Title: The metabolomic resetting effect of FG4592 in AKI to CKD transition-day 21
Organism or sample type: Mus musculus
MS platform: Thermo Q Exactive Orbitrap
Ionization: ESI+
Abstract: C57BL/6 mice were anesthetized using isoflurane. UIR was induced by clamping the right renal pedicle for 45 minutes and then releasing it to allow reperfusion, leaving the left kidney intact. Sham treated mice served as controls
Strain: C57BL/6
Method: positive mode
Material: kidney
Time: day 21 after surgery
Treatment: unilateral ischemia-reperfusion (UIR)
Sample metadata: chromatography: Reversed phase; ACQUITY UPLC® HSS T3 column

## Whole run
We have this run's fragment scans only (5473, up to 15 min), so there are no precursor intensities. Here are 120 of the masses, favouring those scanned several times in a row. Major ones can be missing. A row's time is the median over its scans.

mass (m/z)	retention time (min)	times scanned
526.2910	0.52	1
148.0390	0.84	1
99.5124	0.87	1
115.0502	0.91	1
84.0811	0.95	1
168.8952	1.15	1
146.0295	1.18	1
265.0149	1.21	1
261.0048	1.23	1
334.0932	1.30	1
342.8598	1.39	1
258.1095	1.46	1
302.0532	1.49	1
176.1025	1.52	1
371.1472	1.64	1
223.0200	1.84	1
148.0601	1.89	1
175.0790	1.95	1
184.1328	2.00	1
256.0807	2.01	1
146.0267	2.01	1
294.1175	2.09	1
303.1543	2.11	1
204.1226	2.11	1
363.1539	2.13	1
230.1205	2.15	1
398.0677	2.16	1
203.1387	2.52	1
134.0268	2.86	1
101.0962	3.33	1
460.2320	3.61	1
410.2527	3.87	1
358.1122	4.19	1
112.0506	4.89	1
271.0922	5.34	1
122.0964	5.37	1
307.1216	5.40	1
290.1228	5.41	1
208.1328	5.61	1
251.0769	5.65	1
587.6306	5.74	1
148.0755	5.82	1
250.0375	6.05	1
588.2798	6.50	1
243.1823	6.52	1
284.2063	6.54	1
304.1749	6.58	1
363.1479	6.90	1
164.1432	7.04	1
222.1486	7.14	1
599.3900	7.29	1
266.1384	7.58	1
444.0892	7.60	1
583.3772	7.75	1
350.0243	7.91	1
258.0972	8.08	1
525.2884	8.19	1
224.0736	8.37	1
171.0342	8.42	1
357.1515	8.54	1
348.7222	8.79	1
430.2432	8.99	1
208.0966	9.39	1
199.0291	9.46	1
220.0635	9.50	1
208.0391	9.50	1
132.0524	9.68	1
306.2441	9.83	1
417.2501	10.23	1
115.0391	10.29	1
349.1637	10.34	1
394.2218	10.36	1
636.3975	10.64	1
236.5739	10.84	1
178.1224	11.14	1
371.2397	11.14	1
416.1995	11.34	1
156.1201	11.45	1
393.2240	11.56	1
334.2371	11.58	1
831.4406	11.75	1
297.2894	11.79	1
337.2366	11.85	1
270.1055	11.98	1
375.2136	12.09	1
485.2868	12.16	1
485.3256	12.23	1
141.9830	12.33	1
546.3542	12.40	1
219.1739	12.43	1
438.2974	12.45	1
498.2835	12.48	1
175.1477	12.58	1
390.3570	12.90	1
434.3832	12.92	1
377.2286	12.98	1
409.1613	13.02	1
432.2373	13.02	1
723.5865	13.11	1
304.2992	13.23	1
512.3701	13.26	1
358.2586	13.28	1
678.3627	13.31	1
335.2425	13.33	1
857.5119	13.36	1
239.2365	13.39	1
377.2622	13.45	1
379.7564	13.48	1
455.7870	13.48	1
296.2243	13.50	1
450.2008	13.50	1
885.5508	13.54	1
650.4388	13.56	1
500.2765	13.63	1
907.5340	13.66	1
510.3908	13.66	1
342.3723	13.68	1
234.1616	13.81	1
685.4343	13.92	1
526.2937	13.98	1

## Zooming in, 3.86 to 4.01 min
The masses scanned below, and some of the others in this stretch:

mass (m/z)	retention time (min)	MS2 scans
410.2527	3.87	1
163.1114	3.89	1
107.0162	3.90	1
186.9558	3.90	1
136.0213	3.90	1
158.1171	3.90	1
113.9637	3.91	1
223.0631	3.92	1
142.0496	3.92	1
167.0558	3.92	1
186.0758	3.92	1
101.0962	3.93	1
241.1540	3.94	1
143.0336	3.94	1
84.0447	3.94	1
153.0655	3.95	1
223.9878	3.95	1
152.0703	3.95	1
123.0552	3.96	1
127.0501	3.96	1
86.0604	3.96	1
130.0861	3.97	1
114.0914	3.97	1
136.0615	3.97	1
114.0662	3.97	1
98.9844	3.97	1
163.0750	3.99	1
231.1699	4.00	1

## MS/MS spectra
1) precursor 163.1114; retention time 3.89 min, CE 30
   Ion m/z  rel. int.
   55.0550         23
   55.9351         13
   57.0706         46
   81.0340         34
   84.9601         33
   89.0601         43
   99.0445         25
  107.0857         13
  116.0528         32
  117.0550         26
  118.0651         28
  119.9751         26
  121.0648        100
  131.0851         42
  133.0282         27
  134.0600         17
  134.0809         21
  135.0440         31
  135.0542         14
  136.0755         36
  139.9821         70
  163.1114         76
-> Mass differences fit CH4O to 131.0851, C3H6 to 121.0648. Small ions: 121.0648 C8H9O+, 118.0651 C8H8N+, 107.0857 C8H11+, 81.0340 C5H5O+. Formula: undetermined. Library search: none. The spectrum may be mixed.

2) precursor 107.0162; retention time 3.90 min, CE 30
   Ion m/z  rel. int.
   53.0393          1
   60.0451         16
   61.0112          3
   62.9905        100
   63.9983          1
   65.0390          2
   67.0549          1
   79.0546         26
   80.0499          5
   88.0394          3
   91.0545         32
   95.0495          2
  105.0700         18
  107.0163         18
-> Formula: undetermined. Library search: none. The spectrum may be mixed.

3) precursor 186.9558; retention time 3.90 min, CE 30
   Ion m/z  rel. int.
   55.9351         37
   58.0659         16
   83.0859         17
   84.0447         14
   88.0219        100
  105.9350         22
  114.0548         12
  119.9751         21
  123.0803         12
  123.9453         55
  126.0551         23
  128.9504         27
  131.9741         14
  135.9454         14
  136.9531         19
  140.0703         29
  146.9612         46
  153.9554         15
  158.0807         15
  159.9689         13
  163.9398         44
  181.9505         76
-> Reads as iron adduct ion (FeC4H5NO4+). (p = 0.93) The spectrum may be mixed.

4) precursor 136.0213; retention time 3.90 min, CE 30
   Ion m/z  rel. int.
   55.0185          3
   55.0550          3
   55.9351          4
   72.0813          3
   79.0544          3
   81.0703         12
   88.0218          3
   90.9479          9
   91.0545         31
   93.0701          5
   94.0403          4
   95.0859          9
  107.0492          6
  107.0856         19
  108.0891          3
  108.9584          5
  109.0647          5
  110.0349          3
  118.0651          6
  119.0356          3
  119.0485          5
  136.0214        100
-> Best ion formula, uncertain: C7H6NS+. This spectrum alone may not be enough to confirm it. The spectrum may be mixed.

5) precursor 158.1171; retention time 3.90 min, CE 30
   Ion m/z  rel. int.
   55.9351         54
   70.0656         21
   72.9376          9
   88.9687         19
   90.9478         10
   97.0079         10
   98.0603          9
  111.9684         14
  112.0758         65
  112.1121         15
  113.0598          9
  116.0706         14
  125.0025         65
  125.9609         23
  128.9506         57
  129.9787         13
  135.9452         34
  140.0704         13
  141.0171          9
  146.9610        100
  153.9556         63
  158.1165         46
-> Likely formula C8H15NO2 ([M+H]+, ion C8H16NO2+). Some main peaks are unassigned, so the spectrum may be mixed. The spectrum may be mixed.

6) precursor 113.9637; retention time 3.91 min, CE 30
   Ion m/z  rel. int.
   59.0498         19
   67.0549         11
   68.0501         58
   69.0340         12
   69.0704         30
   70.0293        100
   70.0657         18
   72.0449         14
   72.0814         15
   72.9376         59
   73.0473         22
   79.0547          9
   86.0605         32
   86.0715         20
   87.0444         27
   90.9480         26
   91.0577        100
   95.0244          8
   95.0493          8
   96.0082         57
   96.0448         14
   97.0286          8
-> Formula: undetermined. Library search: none. The spectrum may be mixed.

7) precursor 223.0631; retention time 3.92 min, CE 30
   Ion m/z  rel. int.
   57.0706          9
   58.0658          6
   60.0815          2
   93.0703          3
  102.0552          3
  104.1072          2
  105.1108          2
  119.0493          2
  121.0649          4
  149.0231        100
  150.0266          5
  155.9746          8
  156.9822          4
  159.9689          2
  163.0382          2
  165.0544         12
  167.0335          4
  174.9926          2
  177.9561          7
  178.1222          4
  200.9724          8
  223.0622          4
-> Small ions: 58.0658 C3H8N+, 57.0706 C4H9+. Formula: undetermined. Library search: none. The spectrum may be mixed.

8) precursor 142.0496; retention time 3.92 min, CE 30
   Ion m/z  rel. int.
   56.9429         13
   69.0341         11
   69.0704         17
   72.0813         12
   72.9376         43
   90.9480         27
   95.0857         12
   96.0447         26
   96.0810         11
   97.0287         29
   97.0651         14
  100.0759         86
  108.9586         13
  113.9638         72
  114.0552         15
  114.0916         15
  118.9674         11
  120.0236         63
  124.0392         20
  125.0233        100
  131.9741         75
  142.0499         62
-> Best ion formula, uncertain: C6H8NO3+. Some main peaks are unassigned, so the spectrum may be mixed. The spectrum may be mixed.

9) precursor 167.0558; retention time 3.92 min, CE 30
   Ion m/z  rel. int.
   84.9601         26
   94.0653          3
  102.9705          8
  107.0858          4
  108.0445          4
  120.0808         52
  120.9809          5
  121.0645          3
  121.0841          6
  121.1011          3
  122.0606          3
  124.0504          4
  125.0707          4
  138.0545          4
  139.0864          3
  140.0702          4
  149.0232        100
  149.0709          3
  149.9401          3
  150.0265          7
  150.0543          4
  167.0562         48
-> Likely formula C6H6N4O2 ([M+H]+, ion C6H7N4O2+). (p = 0.75) The spectrum may be mixed.
Structure candidates for C6H6N4O2 [M+H]+, most likely first:
- 9-Methylxanthine, Cn1cnc2c(=O)[nH]c(=O)[nH]c21: 0.05
- 3-Methylxanthine, Cn1c(=O)[nH]c(=O)c2[nH]cnc21: 0.05
- 7-methylxanthine, Cn1cnc2nc(O)nc(O)c21: 0.04
- not listed: 0.86
Peak formulas, by exact mass:
- 124.0504 = C5H6N3O+
- 167.0562 = C6H7N4O2+ (precursor)

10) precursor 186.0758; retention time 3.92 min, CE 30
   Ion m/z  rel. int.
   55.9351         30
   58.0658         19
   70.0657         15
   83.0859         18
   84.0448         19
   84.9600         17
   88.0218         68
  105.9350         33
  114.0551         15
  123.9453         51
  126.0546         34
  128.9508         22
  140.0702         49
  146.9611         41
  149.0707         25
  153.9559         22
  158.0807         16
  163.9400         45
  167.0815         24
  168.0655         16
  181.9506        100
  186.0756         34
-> Best ion formula, uncertain: C8H12NO4+. The spectrum may be mixed.

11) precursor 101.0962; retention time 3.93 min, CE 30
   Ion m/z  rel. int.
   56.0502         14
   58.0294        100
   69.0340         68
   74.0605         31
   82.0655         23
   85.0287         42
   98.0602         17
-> Small ions: 56.0502 C3H6N+. Formula: undetermined. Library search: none. The spectrum may be mixed.

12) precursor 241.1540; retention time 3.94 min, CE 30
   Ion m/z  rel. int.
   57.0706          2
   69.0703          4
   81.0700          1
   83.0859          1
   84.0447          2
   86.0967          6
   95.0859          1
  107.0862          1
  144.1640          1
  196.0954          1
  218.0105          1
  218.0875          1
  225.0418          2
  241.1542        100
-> Best ion formula, uncertain: C12H21N2O3+. (p = 0.70).
Peak formulas, by exact mass:
- 57.0706 = C4H9+
- 69.0703 = C5H9+
- 81.0700 = C6H9+
- 83.0859 = C6H11+
- 84.0447 = C4H6NO+
- 86.0967 = C5H12N+
- 95.0859 = C7H11+
- 107.0862 = C8H11+
- 241.1542 = C12H21N2O3+ (precursor)

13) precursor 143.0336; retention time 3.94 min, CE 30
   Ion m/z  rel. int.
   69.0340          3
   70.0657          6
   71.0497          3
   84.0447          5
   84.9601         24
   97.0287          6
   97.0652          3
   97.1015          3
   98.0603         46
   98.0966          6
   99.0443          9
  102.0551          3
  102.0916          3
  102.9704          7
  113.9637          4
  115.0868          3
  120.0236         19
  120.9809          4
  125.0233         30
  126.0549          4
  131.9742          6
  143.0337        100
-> Mass differences fit H2O to 125.0233, CO2 to 99.0443, CH2O2 to 97.0287. Small ions: 125.0233 C6H5O3+, 99.0443 C5H7O2+, 97.0287 C5H5O2+, 71.0497 C4H7O+, 69.0340 C4H5O+. Formula: undetermined. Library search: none.

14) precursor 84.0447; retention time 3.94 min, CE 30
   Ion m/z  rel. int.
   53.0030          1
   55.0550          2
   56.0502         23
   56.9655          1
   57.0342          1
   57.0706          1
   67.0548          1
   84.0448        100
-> Likely formula C4H5NO ([M+H]+, ion C4H6NO+). (p = 0.80).
Peak formulas, by exact mass:
- 53.0030 = C3HO+
- 56.0502 = C3H6N+
- 57.0342 = C3H5O+
- 84.0448 = C4H6NO+ (precursor)

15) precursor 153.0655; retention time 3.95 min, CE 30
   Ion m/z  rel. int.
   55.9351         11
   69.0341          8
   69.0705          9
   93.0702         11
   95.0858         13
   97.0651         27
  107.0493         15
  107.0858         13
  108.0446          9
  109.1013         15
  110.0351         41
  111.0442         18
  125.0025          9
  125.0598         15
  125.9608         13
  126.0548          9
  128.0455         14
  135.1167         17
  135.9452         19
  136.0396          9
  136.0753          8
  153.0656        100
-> Likely formula C7H8N2O2 ([M+H]+, ion C7H9N2O2+). The spectrum may be mixed.

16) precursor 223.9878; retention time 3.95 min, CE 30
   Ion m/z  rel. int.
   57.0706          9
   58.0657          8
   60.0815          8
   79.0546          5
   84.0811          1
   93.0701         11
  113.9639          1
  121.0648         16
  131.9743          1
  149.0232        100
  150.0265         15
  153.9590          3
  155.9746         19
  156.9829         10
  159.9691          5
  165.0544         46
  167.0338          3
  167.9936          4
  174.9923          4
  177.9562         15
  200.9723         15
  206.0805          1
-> Formula: undetermined. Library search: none. The spectrum may be mixed.

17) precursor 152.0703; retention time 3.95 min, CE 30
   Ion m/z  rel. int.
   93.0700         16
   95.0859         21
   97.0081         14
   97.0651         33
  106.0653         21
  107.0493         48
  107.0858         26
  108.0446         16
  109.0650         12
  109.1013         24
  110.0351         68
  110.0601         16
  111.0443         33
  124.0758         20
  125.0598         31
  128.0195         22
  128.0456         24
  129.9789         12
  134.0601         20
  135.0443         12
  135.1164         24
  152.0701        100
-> The ion is C8H10NO2+. (p = 0.99) The spectrum may be mixed.
Peak formulas, by exact mass:
- 93.0700 = C7H9+
- 97.0651 = C6H9O+
- 106.0653 = C7H8N+
- 107.0493 = C7H7O+
- 108.0446 = C6H6NO+
- 109.0650 = C7H9O+
- 110.0601 = C6H8NO+
- 111.0443 = C6H7O2+
- 124.0758 = C7H10NO+
- 125.0598 = C7H9O2+
- 134.0601 = C8H8NO+
- 135.0443 = C8H7O2+
- 152.0701 = C8H10NO2+ (precursor)

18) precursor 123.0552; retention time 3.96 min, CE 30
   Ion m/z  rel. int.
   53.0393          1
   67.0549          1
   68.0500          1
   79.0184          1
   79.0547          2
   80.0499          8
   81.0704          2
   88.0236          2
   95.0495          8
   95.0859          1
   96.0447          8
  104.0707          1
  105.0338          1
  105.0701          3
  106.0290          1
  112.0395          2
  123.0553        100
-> [M+H]+ of C6H6N2O; best candidate, uncertain: Nicotinamide, NC(=O)c1cccnc1.

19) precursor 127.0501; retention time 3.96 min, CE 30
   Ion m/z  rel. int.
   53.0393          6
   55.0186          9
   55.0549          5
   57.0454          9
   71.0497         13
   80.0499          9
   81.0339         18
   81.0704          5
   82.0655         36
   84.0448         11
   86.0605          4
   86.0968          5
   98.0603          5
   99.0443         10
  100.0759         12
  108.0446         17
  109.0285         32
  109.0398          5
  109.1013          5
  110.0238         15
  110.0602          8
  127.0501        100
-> Likely formula C5H6N2O2 ([M+H]+, ion C5H7N2O2+). The spectrum may be mixed.

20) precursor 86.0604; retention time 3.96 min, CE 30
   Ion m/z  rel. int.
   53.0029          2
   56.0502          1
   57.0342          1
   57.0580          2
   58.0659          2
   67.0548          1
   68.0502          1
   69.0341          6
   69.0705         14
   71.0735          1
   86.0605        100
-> Likely formula C4H7NO ([M+H]+, ion C4H8NO+). The spectrum may be mixed.

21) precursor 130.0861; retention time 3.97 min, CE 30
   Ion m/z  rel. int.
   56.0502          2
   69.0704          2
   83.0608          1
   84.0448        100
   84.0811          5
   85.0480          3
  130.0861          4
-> [M+H]+ of C6H11NO2; best candidate, uncertain: Pipecolic acid, O=C(O)C1CCCCN1. (p = 0.65) The spectrum may be mixed.
Structure candidates for C6H11NO2 [M+H]+, most likely first:
- Pipecolic acid, O=C(O)C1CCCCN1: 0.65
- not listed: 0.35
Peak formulas, by exact mass:
- 84.0448 = C4H6NO+
- 84.0811 = C5H10N+
- 130.0861 = C6H12NO2+ (precursor)

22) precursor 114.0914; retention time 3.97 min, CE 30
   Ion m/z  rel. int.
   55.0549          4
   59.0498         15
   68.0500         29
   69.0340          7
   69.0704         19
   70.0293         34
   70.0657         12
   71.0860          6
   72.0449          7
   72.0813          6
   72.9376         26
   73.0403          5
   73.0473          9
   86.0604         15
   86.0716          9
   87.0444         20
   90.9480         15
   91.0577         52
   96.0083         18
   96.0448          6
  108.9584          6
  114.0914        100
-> Likely formula C6H11NO ([M+H]+, ion C6H12NO+). The spectrum may be mixed.

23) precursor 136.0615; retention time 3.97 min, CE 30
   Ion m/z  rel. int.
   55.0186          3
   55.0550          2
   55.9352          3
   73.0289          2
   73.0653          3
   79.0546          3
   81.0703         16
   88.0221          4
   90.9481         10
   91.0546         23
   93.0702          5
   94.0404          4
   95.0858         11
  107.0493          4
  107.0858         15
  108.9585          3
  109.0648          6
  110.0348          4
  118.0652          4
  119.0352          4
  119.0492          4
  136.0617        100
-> Best ion formula, uncertain: C5H6N5+. The spectrum may be mixed.

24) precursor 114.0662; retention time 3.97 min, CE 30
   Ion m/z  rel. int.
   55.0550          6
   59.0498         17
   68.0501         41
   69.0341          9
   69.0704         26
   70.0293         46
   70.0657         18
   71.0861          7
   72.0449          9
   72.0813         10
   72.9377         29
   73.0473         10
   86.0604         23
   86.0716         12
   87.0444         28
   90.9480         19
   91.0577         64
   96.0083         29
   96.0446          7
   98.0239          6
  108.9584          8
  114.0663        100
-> Best ion formula, uncertain: C4H8N3O+. This spectrum alone may not be enough to confirm it. The spectrum may be mixed.

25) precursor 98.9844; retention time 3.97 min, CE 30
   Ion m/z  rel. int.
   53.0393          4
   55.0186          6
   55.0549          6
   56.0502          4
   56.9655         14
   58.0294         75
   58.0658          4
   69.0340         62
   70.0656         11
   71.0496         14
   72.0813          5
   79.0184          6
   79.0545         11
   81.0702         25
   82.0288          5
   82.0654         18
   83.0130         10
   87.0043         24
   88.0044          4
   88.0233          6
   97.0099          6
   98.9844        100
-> Formula: undetermined. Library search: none. The spectrum may be mixed.

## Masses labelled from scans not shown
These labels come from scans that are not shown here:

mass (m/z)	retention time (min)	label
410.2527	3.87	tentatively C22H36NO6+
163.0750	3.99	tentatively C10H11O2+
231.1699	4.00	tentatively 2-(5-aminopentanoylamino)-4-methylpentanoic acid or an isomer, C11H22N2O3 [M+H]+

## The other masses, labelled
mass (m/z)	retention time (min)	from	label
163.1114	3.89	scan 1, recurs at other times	not assigned (perhaps background, or a peak's tail)
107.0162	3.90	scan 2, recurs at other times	not assigned (perhaps background, or a peak's tail)
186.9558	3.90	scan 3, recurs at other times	probably an iron adduct ion (perhaps background, or a peak's tail)
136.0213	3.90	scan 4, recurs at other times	tentatively C7H6NS+ (the spectrum may be mixed) (perhaps background, or a peak's tail)
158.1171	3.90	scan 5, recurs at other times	probably C8H15NO2 [M+H]+ (the spectrum may be mixed) (perhaps background, or a peak's tail)
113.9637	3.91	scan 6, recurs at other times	not assigned (perhaps background, or a peak's tail)
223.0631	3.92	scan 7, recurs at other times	not assigned (perhaps background, or a peak's tail)
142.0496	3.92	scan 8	tentatively C6H8NO3+ (the spectrum may be mixed)
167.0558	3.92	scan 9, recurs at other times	probably C6H6N4O2 [M+H]+ (the spectrum may be mixed) (perhaps background, or a peak's tail)
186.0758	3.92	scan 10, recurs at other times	tentatively C8H12NO4+ (the spectrum may be mixed) (perhaps background, or a peak's tail)
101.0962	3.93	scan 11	not assigned
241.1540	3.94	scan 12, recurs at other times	tentatively C12H21N2O3+ (perhaps background, or a peak's tail)
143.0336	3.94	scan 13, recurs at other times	not assigned (perhaps background, or a peak's tail)
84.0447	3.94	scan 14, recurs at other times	probably C4H5NO [M+H]+ (perhaps background, or a peak's tail)
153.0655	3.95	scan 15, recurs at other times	probably C7H8N2O2 [M+H]+ (the spectrum may be mixed) (perhaps background, or a peak's tail)
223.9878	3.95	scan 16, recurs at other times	not assigned (perhaps background, or a peak's tail)
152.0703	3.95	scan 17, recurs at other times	C8H10NO2+ (the spectrum may be mixed) (perhaps background, or a peak's tail)
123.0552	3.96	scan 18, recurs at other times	tentatively Nicotinamide, C6H6N2O [M+H]+ (perhaps background, or a peak's tail)
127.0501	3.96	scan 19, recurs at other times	probably C5H6N2O2 [M+H]+ (the spectrum may be mixed) (perhaps background, or a peak's tail)
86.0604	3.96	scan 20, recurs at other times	probably C4H7NO [M+H]+ (the spectrum may be mixed) (perhaps background, or a peak's tail)
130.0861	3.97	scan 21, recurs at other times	tentatively Pipecolic acid, C6H11NO2 [M+H]+ (the spectrum may be mixed) (perhaps background, or a peak's tail)
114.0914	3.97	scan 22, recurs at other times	probably C6H11NO [M+H]+ (the spectrum may be mixed) (perhaps background, or a peak's tail)
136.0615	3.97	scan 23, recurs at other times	tentatively C5H6N5+ (the spectrum may be mixed) (perhaps background, or a peak's tail)
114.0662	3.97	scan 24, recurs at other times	tentatively C4H8N3O+ (the spectrum may be mixed) (perhaps background, or a peak's tail)
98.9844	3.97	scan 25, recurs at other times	not assigned (perhaps background, or a peak's tail)